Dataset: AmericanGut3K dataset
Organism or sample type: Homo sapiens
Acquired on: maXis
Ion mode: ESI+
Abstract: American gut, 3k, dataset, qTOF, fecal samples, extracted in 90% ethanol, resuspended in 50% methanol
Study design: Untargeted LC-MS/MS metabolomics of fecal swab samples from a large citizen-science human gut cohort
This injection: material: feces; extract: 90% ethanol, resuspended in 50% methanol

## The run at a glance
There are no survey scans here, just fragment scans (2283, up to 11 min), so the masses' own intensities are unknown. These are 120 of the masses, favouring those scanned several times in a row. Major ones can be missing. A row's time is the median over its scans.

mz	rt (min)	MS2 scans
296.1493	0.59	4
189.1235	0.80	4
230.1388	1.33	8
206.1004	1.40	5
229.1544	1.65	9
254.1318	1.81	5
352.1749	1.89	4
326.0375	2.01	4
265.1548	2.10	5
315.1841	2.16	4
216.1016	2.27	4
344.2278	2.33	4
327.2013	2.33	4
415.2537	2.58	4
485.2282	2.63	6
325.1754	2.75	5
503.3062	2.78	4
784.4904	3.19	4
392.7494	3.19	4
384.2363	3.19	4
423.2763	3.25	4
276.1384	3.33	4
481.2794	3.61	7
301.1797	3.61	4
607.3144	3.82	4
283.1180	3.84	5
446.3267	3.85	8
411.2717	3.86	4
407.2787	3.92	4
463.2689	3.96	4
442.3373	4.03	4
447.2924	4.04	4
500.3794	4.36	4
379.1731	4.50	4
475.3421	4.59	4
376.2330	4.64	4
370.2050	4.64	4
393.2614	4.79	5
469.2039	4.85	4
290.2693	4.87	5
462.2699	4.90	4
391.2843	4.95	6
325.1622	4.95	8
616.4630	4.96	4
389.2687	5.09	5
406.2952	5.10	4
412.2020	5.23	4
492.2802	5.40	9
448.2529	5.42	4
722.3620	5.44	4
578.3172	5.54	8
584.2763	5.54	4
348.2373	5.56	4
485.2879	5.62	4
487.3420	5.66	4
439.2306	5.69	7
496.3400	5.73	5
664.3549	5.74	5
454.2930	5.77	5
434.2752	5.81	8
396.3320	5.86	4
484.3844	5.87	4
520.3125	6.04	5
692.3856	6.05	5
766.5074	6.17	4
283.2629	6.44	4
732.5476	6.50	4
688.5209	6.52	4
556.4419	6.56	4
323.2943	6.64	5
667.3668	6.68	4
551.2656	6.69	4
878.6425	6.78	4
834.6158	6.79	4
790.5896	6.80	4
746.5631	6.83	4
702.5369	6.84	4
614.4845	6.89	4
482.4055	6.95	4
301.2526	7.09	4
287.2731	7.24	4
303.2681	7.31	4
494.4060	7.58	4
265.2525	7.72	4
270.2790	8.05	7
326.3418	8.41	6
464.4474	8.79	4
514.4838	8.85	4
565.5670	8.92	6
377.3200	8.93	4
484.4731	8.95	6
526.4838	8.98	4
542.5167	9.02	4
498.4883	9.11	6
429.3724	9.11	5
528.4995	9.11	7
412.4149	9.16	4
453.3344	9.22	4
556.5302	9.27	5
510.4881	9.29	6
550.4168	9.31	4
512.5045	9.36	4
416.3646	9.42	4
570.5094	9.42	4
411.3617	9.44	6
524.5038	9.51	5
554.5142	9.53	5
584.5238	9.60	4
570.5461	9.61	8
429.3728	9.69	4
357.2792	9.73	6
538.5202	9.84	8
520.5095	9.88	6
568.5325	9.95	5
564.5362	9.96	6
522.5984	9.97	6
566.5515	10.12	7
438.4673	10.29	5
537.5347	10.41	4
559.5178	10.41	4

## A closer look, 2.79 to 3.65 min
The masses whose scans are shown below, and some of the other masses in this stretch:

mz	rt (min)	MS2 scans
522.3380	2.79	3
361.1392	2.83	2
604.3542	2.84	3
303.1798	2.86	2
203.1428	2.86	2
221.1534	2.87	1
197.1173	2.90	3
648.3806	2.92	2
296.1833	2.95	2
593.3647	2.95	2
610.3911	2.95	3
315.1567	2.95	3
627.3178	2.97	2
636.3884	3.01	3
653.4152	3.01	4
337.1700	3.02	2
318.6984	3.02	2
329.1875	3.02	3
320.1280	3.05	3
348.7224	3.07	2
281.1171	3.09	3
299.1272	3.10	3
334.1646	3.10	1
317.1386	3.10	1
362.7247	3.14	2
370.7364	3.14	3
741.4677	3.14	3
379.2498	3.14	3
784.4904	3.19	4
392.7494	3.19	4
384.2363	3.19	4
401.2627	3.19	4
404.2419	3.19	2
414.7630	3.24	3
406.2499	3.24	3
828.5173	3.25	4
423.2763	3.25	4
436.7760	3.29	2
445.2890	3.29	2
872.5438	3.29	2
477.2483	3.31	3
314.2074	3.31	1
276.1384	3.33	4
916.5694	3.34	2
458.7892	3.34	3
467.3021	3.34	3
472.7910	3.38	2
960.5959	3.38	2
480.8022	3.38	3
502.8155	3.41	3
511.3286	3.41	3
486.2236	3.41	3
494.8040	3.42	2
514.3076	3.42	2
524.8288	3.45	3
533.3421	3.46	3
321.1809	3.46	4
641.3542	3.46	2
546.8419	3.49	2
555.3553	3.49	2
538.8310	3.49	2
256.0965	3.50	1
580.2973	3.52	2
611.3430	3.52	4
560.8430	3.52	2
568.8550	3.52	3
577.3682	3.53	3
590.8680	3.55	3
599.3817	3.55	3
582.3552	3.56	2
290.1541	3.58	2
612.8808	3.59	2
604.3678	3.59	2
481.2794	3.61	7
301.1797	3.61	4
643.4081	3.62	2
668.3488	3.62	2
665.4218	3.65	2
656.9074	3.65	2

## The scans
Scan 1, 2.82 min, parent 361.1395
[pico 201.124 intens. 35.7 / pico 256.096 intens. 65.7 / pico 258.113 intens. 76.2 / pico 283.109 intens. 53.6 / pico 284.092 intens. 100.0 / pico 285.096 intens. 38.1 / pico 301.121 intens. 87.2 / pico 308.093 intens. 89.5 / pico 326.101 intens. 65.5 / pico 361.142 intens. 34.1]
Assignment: Ion formula probably C18H21N2O6+.

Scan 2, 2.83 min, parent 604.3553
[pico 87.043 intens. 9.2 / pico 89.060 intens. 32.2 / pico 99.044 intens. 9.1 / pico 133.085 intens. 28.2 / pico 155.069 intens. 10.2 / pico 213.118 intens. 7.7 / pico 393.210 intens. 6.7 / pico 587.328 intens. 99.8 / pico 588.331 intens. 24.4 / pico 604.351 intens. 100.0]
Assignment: Ion C26H54NO14+, likely [M+NH4]+ of C26H50O14; structure open. Estimated probability 0.87.
Peaks:
  87.043: C4H7O2+
  89.060: C4H9O2+
  99.044: C5H7O2+
  133.085: C6H13O3+
  155.069: C8H11O3+
  587.328: C26H51O14+ (loss of NH3)
  604.351: C26H54NO14+ (precursor)
Ranked candidates for C26H50O14 [M+NH4]+:
  OCCOCCOCCOCCOCCOC1COC2C(OCCOCCOCCOCCOCCO)COC12 (in silico), p=10%
  O=C(CCCCC(=O)OCCOCCOCCOCCOCCO)OCCOCCOCCOCCOCCO (in silico), p=4%
  none of these, p=86%

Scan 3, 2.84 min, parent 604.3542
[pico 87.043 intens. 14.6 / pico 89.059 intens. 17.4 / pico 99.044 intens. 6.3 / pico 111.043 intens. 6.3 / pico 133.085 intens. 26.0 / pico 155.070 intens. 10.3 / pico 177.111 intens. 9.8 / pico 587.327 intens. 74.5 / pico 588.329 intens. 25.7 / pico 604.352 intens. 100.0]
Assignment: Ion formula probably C26H54NO14+. This scan alone may not settle the call. Estimated probability 0.82.
Peaks:
  87.043: C4H7O2+
  89.059: C4H9O2+
  99.044: C5H7O2+
  111.043: C6H7O2+
  133.085: C6H13O3+
  155.070: C8H11O3+
  587.327: C26H51O14+ (loss of NH3)
  604.352: C26H54NO14+ (precursor)

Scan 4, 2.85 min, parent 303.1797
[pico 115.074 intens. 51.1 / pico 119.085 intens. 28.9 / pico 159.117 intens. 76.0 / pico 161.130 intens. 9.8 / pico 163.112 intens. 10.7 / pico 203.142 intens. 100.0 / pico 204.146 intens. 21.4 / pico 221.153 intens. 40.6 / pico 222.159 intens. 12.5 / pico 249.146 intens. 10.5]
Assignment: Ion C15H27O6+, likely [M+H]+ of C15H26O6; structure open. Estimated probability 0.73.
Peaks:
  115.074: C6H11O2+
  119.085: C9H11+
  159.117: C12H15+
  163.112: C11H15O+
  203.142: C14H19O+
  221.153: C14H21O2+

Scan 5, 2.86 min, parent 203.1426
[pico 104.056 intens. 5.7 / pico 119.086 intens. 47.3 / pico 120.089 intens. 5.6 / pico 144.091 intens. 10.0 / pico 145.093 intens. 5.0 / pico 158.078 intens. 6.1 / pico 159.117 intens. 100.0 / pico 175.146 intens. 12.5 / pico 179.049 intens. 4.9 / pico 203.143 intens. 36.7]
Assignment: Composition C14H19O+; not identified further. This scan alone may not settle the call. Estimated probability 0.92.
Peaks:
  119.086: C9H11+ (loss of C5H8O)
  159.117: C12H15+ (loss of C2H4O)
  203.143: C14H19O+ (precursor)

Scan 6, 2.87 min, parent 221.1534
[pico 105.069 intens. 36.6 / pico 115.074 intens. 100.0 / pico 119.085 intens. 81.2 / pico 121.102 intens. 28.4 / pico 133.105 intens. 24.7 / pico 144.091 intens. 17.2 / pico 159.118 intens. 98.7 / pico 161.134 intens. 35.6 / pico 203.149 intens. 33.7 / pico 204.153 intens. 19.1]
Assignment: Composition C14H21O2+; not identified further.

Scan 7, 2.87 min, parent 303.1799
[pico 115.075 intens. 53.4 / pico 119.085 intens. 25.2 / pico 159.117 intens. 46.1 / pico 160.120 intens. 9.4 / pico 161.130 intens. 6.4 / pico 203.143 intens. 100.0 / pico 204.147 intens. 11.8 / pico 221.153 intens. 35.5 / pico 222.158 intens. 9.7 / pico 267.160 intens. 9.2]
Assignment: Ion C15H27O6+, likely [M+H]+ of C15H26O6; structure open. Estimated probability 0.73.
Peaks:
  115.075: C6H11O2+
  119.085: C9H11+
  159.117: C12H15+
  203.143: C14H19O+
  221.153: C14H21O2+

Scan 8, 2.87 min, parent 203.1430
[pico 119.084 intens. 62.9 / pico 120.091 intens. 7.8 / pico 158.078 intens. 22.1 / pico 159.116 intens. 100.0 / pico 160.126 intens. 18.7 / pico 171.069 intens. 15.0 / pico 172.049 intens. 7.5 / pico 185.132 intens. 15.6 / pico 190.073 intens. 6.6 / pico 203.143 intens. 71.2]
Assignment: Composition C14H19O+; not identified further.

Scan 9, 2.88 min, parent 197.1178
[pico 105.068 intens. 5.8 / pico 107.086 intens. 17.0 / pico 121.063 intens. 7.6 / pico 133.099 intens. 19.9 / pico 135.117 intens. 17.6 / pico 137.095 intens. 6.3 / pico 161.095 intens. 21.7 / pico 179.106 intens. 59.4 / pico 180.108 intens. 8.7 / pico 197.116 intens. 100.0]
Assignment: Ion C11H17O3+, likely [M+H]+ of C11H16O3; structure open. This scan alone may not settle the call. Estimated probability 0.84.
Peaks:
  107.086: C8H11+ (loss of C3H6O3)
  135.117: C10H15+ (loss of CH2O3)
  137.095: C9H13O+ (loss of C2H4O2)
  161.095: C11H13O+ (loss of 2 H2O)
  179.106: C11H15O2+ (loss of H2O)
  197.116: C11H17O3+ (precursor)
Ranked candidates for C11H16O3 [M+H]+:
  Loliolide, CC1(C)CC(O)CC2(C)OC(=O)C=C12, p=39%
  none of these, p=61%

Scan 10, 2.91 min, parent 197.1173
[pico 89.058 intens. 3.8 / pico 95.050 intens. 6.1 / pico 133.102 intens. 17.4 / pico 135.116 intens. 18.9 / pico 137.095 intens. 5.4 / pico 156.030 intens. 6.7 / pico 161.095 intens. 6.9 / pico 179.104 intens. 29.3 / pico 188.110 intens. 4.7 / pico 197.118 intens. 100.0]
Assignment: Ion C11H17O3+, likely [M+H]+ of C11H16O3; structure open.

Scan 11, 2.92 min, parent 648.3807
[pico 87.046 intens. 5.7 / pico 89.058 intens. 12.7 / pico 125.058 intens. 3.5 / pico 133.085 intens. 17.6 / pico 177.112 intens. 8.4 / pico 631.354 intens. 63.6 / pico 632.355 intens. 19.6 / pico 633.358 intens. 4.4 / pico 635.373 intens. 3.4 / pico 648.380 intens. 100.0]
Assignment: Ion C28H58NO15+, likely [M+NH4]+ of C28H54O15; structure open. Estimated probability 0.90.
Peaks:
  133.085: C6H13O3+
  177.112: C8H17O4+
  631.354: C28H55O15+ (loss of NH3)
  648.380: C28H58NO15+ (precursor)
Ranked candidates for C28H54O15 [M+NH4]+:
  OCCOCCOCCOCCOCCOCCOC1COC2C(OCCOCCOCCOCCOCCO)COC12 (in silico), p=8%
  O=C(O)CCCCC(=O)OCCOCCOCCOCCOCCOCCOCCOCCOCCOCCOCCO, p=5%
  none of these, p=87%

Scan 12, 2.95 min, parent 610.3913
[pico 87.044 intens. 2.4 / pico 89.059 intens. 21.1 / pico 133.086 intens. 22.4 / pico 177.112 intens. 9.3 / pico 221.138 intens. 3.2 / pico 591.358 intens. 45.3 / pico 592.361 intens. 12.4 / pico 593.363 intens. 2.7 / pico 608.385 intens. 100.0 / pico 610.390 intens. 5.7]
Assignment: Small ions: 133.086 C6H13O3+, 89.059 C4H9O2+.

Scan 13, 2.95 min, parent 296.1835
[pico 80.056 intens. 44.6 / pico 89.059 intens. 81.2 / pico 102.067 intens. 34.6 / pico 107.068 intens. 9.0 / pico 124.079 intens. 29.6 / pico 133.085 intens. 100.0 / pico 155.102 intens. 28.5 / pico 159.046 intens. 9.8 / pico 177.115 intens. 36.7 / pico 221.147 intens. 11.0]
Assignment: Small ions: 89.059 C4H9O2+.

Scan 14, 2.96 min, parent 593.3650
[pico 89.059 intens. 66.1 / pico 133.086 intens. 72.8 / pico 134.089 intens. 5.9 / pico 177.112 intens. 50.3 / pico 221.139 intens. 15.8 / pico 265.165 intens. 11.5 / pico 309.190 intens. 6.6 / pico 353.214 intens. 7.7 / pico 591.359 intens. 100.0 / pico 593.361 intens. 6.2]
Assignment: Small ions: 133.086 C6H13O3+, 89.059 C4H9O2+.

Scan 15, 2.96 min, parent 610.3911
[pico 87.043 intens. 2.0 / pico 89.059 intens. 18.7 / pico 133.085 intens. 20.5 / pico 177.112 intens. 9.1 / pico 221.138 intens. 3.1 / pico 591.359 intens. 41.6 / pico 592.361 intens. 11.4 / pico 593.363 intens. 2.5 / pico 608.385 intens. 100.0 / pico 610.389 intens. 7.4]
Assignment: Small ions: 133.085 C6H13O3+, 89.059 C4H9O2+.

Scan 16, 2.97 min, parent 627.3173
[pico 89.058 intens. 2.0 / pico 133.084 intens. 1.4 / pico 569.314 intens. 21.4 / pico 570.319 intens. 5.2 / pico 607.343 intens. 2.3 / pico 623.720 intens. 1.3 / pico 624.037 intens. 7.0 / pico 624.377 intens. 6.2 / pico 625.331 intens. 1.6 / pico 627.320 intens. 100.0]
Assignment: Ion formula probably C36H43N4O6+.

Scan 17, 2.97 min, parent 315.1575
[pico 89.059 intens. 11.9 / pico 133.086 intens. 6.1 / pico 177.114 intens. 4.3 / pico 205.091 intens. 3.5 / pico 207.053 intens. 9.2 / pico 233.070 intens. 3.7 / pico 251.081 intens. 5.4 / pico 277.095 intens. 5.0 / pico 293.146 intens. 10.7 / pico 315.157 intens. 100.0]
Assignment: Ion formula probably C19H23O4+. This scan alone may not settle the call.

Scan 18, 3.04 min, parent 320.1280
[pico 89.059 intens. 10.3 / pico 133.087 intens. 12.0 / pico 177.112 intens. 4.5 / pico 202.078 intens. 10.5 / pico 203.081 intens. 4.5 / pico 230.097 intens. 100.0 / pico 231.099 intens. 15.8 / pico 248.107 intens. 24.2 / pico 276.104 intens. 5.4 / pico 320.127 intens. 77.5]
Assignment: Ion C20H18NO3+, likely [M+H]+ of C20H17NO3; structure open. Estimated probability 0.91. Likely class: Pyridines and derivatives.
Peaks:
  202.078: C16H10+•
  230.097: C17H12N+ (loss of C3H6O3)
  248.107: C17H14NO+ (loss of C3H4O2)
  320.127: C20H18NO3+ (precursor)

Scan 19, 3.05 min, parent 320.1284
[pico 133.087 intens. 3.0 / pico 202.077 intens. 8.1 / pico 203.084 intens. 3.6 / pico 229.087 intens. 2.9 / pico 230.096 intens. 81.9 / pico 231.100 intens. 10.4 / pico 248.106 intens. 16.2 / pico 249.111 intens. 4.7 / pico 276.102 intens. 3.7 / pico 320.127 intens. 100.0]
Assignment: Ion C20H18NO3+, likely [M+H]+ of C20H17NO3; structure open. Estimated probability 0.92. Likely class: Pyridines and derivatives.
Peaks:
  203.084: C16H11+
  230.096: C17H12N+ (loss of C3H6O3)
  248.106: C17H14NO+ (loss of C3H4O2)
  276.102: C18H14NO2+ (loss of C2H4O)
  320.127: C20H18NO3+ (precursor)

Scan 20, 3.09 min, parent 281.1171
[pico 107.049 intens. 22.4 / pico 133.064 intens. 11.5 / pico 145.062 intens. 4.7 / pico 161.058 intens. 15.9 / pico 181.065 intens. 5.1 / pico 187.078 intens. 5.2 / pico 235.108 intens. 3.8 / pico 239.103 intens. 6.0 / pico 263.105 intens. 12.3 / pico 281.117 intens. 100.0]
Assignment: Composition C18H17O3+; not identified further. Estimated probability 0.99.
Peaks:
  107.049: C7H7O+
  133.064: C9H9O+
  181.065: C13H9O+
  263.105: C18H15O2+ (loss of H2O)
  281.117: C18H17O3+ (precursor)

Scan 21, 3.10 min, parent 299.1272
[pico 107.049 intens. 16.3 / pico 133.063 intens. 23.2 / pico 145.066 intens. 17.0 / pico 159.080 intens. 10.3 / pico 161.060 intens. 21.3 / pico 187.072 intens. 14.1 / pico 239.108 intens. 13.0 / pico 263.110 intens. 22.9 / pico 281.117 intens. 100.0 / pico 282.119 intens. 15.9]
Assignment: Tentatively Enterolactone, O=C1OCC(Cc2cccc(O)c2)C1Cc1cccc(O)c1 (C18H18O4, [M+H]+). Estimated probability 0.57.
Peaks:
  107.049: C7H7O+
  159.080: C11H11O+
  161.060: C10H9O2+
  281.117: C18H17O3+ (loss of H2O)
Ranked candidates for C18H18O4 [M+H]+:
  Enterolactone, O=C1OCC(Cc2cccc(O)c2)C1Cc1cccc(O)c1, p=57%
  none of these, p=43%

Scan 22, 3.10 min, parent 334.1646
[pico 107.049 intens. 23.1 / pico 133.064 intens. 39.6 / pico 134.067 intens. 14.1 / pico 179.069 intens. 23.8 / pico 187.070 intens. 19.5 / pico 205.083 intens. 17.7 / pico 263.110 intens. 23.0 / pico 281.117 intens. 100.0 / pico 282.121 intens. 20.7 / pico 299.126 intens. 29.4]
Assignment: Composition C18H24NO5+; not identified further. Estimated probability 0.99.
Peaks:
  107.049: C7H7O+
  133.064: C9H9O+
  179.069: C10H11O3+
  281.117: C18H17O3+ (loss of 2 H2O + NH3)

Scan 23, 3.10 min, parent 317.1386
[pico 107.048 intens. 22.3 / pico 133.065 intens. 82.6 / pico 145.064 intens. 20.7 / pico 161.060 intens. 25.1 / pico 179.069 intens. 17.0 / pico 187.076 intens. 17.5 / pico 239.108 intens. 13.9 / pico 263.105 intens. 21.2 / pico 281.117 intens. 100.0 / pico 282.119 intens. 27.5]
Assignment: Ion C18H21O5+, likely [M+H]+ of C18H20O5; structure open. Estimated probability 0.96.
Peaks:
  133.065: C9H9O+
  145.064: C10H9O+
  161.060: C10H9O2+
  179.069: C10H11O3+
  187.076: C12H11O2+
  281.117: C18H17O3+ (loss of 2 H2O)

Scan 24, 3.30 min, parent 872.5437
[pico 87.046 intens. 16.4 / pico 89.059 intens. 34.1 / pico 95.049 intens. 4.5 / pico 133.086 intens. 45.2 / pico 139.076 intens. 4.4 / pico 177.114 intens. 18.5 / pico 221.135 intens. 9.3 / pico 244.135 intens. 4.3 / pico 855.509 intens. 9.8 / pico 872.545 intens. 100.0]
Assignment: Composition C38H82NO20+; not identified further. Estimated probability 0.97. Likely class: Organooxygen compounds.
Peaks:
  89.059: C4H9O2+
  95.049: C6H7O+
  133.086: C6H13O3+
  139.076: C8H11O2+
  177.114: C11H15NO+•
  872.545: C38H82NO20+ (precursor)

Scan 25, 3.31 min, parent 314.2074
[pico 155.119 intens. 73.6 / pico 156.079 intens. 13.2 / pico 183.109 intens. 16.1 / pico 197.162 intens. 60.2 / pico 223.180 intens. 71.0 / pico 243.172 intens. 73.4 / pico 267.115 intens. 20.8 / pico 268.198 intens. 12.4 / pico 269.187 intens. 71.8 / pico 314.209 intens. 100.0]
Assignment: Losses from the precursor: CH3NO to 269.187.

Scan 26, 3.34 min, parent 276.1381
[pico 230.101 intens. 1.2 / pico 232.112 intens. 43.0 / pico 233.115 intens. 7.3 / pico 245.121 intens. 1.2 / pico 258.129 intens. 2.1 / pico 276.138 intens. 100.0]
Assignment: Candidate ion formulas, none certain: C19H18NO+ 0.96. Top candidate: [M+H]+ of C19H17NO.

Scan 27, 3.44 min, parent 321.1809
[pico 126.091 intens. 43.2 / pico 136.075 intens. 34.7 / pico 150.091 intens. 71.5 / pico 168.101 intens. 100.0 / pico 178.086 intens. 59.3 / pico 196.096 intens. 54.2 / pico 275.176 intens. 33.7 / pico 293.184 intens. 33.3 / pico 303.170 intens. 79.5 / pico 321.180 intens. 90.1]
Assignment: Composition C17H25N2O4+; not identified further. Estimated probability 1.00.
Peaks:
  126.091: C7H12NO+
  136.075: C8H10NO+
  150.091: C9H12NO+
  168.101: C9H14NO2+
  178.086: C10H12NO2+
  196.096: C10H14NO3+
  303.170: C17H23N2O3+ (loss of H2O)
  321.180: C17H25N2O4+ (precursor)

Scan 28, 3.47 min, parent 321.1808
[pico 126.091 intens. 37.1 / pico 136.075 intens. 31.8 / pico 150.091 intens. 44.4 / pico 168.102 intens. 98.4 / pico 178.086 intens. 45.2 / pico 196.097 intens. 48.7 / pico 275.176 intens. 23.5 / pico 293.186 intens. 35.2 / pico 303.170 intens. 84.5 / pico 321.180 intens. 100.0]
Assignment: Composition C17H25N2O4+; not identified further. Estimated probability 1.00.
Peaks:
  126.091: C7H12NO+
  136.075: C8H10NO+
  150.091: C9H12NO+
  168.102: C9H14NO2+
  178.086: C10H12NO2+
  196.097: C10H14NO3+
  293.186: C16H25N2O3+ (loss of CO)
  303.170: C17H23N2O3+ (loss of H2O)
  321.180: C17H25N2O4+ (precursor)

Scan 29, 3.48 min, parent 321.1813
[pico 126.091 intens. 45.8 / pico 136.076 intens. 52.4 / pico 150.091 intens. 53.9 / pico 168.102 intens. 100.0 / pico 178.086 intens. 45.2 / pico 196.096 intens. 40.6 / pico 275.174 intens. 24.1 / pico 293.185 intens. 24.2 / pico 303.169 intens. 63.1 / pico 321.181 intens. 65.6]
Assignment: Ion C17H25N2O4+, likely [M+H]+ of C17H24N2O4; structure open. Estimated probability 0.91.
Peaks:
  126.091: C7H12NO+
  136.076: C8H10NO+
  150.091: C9H12NO+
  168.102: C9H14NO2+
  178.086: C10H12NO2+
  196.096: C10H14NO3+
  293.185: C16H25N2O3+ (loss of CO)
  303.169: C17H23N2O3+ (loss of H2O)
  321.181: C17H25N2O4+ (precursor)

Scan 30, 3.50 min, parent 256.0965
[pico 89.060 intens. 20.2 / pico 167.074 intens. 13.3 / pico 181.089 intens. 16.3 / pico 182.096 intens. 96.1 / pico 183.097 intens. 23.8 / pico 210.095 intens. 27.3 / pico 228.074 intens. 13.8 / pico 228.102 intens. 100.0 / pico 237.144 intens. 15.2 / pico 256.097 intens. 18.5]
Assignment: Ion C15H14NO3+, likely [M+H]+ of C15H13NO3; structure open. Estimated probability 0.79.
Peaks:
  181.089: C13H11N+•
  182.096: C13H12N+ (loss of C2H2O3)
  228.102: C14H14NO2+ (loss of CO)
  256.097: C15H14NO3+ (precursor)

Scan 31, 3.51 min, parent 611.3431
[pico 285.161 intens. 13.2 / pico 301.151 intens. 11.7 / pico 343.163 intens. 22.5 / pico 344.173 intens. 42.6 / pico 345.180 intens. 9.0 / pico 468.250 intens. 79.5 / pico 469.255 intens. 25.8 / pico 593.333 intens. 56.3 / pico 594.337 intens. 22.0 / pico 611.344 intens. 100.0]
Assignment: Ion C33H47N4O7+, likely [M+H]+ of C33H46N4O7; structure open. Estimated probability 0.95. Likely class: Tetrapyrroles and derivatives.
Peaks:
  301.151: C12H21N4O5+
  344.173: C19H24N2O4+•
  345.180: C19H25N2O4+
  468.250: C26H34N3O5+
  593.333: C33H45N4O6+ (loss of H2O)
  611.344: C33H47N4O7+ (precursor)
Ranked candidates for C33H46N4O7 [M+H]+:
  CCC1C(C=C2NC(Cc3[nH]c(CC4NC(=O)C(C(C)O)=C4C)c(C)c3CCC(=O)O)=C(CCC(=O)O)C2C)NC(=O)C1C, p=6%
  CC=C1C(O)NC(Cc2[nH]c(C=c3[nH]c(=C(O)C4NC(=O)C(C)C4CC)c(C)c3CCC(=O)O)c(CCC(=O)O)c2C)C1C, p=6%
  none of these, p=88%

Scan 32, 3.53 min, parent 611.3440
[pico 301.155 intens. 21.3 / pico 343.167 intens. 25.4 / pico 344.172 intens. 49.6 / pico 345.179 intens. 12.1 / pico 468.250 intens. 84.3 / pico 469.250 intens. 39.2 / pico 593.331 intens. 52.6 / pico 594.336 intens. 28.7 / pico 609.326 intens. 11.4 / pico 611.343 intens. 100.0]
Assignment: Ion C33H47N4O7+, likely [M+H]+ of C33H46N4O7; structure open. Estimated probability 0.95. Likely class: Tetrapyrroles and derivatives.
Peaks:
  301.155: C17H21N2O3+
  343.167: C22H21N3O+•
  344.172: C19H24N2O4+•
  345.179: C16H27NO7+•
  593.331: C33H45N4O6+ (loss of H2O)
  611.343: C33H47N4O7+ (precursor)
Ranked candidates for C33H46N4O7 [M+H]+:
  CCC1C(C=C2NC(Cc3[nH]c(CC4NC(=O)C(C(C)O)=C4C)c(C)c3CCC(=O)O)=C(CCC(=O)O)C2C)NC(=O)C1C, p=6%
  CC=C1C(O)NC(Cc2[nH]c(C=c3[nH]c(=C(O)C4NC(=O)C(C)C4CC)c(C)c3CCC(=O)O)c(CCC(=O)O)c2C)C1C, p=6%
  none of these, p=88%

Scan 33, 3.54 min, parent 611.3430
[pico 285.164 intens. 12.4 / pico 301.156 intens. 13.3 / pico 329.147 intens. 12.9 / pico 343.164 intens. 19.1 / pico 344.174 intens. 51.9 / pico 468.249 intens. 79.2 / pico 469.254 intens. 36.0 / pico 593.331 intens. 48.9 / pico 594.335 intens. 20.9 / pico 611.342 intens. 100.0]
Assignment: Ion C33H47N4O7+, likely [M+H]+ of C33H46N4O7; structure open. Estimated probability 0.94.
Peaks:
  285.164: C22H21+
  329.147: C15H23NO7+•
  343.164: C19H23N2O4+
  344.174: C22H22N3O+
  468.249: C26H34N3O5+
  593.331: C33H45N4O6+ (loss of H2O)
  611.342: C33H47N4O7+ (precursor)
Ranked candidates for C33H46N4O7 [M+H]+:
  CCC1C(C=C2NC(Cc3[nH]c(CC4NC(=O)C(C(C)O)=C4C)c(C)c3CCC(=O)O)=C(CCC(=O)O)C2C)NC(=O)C1C, p=6%
  CC=C1C(O)NC(Cc2[nH]c(C=c3[nH]c(=C(O)C4NC(=O)C(C)C4CC)c(C)c3CCC(=O)O)c(CCC(=O)O)c2C)C1C, p=6%
  none of these, p=88%

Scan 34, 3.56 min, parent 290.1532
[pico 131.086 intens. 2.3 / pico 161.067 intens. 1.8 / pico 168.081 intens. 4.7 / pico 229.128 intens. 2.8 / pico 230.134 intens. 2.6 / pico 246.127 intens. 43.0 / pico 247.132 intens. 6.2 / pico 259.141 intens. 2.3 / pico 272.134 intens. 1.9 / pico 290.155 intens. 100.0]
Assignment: Candidate ion formulas, none certain: C20H20NO+ 0.12.

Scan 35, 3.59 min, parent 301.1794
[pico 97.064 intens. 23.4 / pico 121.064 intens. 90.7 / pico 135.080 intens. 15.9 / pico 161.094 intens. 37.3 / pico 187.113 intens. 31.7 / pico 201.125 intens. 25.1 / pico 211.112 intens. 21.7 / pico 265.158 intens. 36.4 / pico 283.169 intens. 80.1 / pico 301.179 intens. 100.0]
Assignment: Composition C19H25O3+; not identified further. Estimated probability 1.00. Likely class: Steroids and steroid derivatives.
Peaks:
  121.064: C8H9O+
  135.080: C9H11O+
  211.112: C15H15O+ (loss of C4H10O2)
  265.158: C19H21O+ (loss of 2 H2O)
  283.169: C19H23O2+ (loss of H2O)
  301.179: C19H25O3+ (precursor)
Ranked candidates for C19H24O3 [M+H]+:
  adrenosterone, CC12CC(=O)C3C(CCC4=CC(=O)CCC43C)C1CCC2=O, p=29%
  9alpha-hydroxyandrosta-1,4-diene-3,17-dione, CC12CCC3(O)C(CCC4=CC(=O)C=CC43C)C1CCC2=O, p=9%
  Testolactone, CC12CCC3C(CCC4=CC(=O)C=CC43C)C1CCC(=O)O2, p=9%
  none of these, p=53%

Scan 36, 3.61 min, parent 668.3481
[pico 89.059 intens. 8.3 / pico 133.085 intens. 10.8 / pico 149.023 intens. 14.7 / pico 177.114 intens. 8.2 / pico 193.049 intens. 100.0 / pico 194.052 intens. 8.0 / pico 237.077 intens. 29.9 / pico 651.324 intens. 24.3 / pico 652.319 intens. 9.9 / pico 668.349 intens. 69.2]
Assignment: Ion C30H54NO15+, likely [M+NH4]+ of C30H50O15; structure open. Estimated probability 0.93. Likely class: Benzene and substituted derivatives.
Peaks:
  89.059: C4H9O2+
  133.085: C6H13O3+
  149.023: C8H5O3+
  193.049: C10H9O4+
  651.324: C30H51O15+ (loss of NH3)
  668.349: C30H54NO15+ (precursor)

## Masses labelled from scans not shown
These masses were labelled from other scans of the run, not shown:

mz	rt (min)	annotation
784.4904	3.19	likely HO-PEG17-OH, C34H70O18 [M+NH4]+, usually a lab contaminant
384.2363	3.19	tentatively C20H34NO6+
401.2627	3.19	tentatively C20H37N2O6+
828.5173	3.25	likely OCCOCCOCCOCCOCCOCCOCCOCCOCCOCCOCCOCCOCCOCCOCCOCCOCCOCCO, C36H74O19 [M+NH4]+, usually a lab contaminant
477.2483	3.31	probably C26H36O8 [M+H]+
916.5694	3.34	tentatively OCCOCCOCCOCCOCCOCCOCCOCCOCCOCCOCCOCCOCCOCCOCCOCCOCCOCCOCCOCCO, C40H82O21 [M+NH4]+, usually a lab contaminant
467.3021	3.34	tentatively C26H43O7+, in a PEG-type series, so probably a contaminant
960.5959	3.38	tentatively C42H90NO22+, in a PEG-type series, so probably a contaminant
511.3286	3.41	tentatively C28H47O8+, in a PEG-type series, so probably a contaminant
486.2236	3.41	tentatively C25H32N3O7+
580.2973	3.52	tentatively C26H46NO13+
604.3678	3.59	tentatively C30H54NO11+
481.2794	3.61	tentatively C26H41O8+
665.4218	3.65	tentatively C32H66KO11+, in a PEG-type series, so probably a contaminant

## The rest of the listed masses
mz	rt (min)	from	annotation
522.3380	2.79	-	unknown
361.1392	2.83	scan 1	tentatively C18H21N2O6+
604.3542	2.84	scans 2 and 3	probably C26H50O14 [M+NH4]+
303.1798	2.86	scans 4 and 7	probably C15H26O6 [M+H]+
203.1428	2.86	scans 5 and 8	probably C14H19O+
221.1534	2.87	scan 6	probably C14H21O2+
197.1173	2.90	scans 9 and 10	probably C11H16O3 [M+H]+
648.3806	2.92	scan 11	probably C28H54O15 [M+NH4]+
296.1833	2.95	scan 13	unknown
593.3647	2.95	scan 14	unknown
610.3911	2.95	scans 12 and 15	unknown
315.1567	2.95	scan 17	tentatively C19H23O4+
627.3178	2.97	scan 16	tentatively C36H43N4O6+
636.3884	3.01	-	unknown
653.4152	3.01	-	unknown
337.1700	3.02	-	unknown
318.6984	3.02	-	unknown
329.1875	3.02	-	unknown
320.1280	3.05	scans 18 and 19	probably C20H17NO3 [M+H]+
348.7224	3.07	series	probably a PEG-type polymer or detergent, in a series with steps of C2H4O
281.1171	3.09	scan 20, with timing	probably [M+H-H2O]+ of the molecule that gives 299.1272 (tentatively Enterolactone)
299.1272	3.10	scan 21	tentatively Enterolactone, C18H18O4 [M+H]+
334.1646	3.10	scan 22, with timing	probably [M+NH4]+ of the molecule that gives 317.1386 (C18H20O5)
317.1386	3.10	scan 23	probably C18H20O5 [M+H]+
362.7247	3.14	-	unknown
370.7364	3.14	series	probably a PEG-type polymer or detergent, in a series with steps of C2H4O
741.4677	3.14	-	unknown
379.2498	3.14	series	probably a PEG-type polymer or detergent, in a series with steps of C2H4O
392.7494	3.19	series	probably a PEG-type polymer or detergent, in a series with steps of C2H4O
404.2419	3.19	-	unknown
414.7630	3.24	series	probably a PEG-type polymer or detergent, in a series with steps of C2H4O
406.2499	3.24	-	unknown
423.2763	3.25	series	probably a PEG-type polymer or detergent, in a series with steps of C2H4O
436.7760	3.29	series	probably a PEG-type polymer or detergent, in a series with steps of C2H4O
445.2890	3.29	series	probably a PEG-type polymer or detergent, in a series with steps of C2H4O
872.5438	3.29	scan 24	C38H82NO20+, in a PEG-type series, so probably a contaminant
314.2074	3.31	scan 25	unknown
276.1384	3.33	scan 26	unknown
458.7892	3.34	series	probably a PEG-type polymer or detergent, in a series with steps of C2H4O
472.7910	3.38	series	probably a PEG-type polymer or detergent, in a series with steps of C2H4O
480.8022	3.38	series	probably a PEG-type polymer or detergent, in a series with steps of C2H4O
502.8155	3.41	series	probably a PEG-type polymer or detergent, in a series with steps of C2H4O
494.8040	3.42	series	probably a PEG-type polymer or detergent, in a series with steps of C2H4O
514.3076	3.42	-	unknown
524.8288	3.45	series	probably a PEG-type polymer or detergent, in a series with steps of C2H4O
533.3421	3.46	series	probably a PEG-type polymer or detergent, in a series with steps of C2H4O
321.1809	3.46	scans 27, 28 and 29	probably C17H24N2O4 [M+H]+
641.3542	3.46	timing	probably [2M+H]+ of the molecule that gives 321.1809 (C17H24N2O4)
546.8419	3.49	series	probably a PEG-type polymer or detergent, in a series with steps of C2H4O
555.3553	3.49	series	probably a PEG-type polymer or detergent, in a series with steps of C2H4O
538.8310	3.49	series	probably a PEG-type polymer or detergent, in a series with steps of C2H4O
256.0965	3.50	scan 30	probably C15H13NO3 [M+H]+
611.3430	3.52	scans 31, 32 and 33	probably C33H46N4O7 [M+H]+
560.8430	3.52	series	probably a PEG-type polymer or detergent, in a series with steps of C2H4O
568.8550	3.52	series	probably a PEG-type polymer or detergent, in a series with steps of C2H4O
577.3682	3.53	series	probably a PEG-type polymer or detergent, in a series with steps of C2H4O
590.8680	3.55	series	probably a PEG-type polymer or detergent, in a series with steps of C2H4O
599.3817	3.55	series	probably a PEG-type polymer or detergent, in a series with steps of C2H4O
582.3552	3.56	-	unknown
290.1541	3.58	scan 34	unknown
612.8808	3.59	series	probably a PEG-type polymer or detergent, in a series with steps of C2H4O
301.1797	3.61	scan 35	C19H25O3+
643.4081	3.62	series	probably a PEG-type polymer or detergent, in a series with steps of C2H4O
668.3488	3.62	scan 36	probably C30H50O15 [M+NH4]+
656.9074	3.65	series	probably a PEG-type polymer or detergent, in a series with steps of C2H4O

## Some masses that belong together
- At 3.10 min, 2 masses probably come from one molecule, tentatively Enterolactone (C18H18O4): 299.1272 [M+H]+ and 281.1171 [M+H-H2O]+.
- At 3.10 min, 2 masses probably come from one molecule, C18H20O5: 317.1386 [M+H]+ and 334.1646 [M+NH4]+.
- At 3.46 min, 2 masses probably come from one molecule, C17H24N2O4: 321.1809 [M+H]+ and 641.3542 [2M+H]+.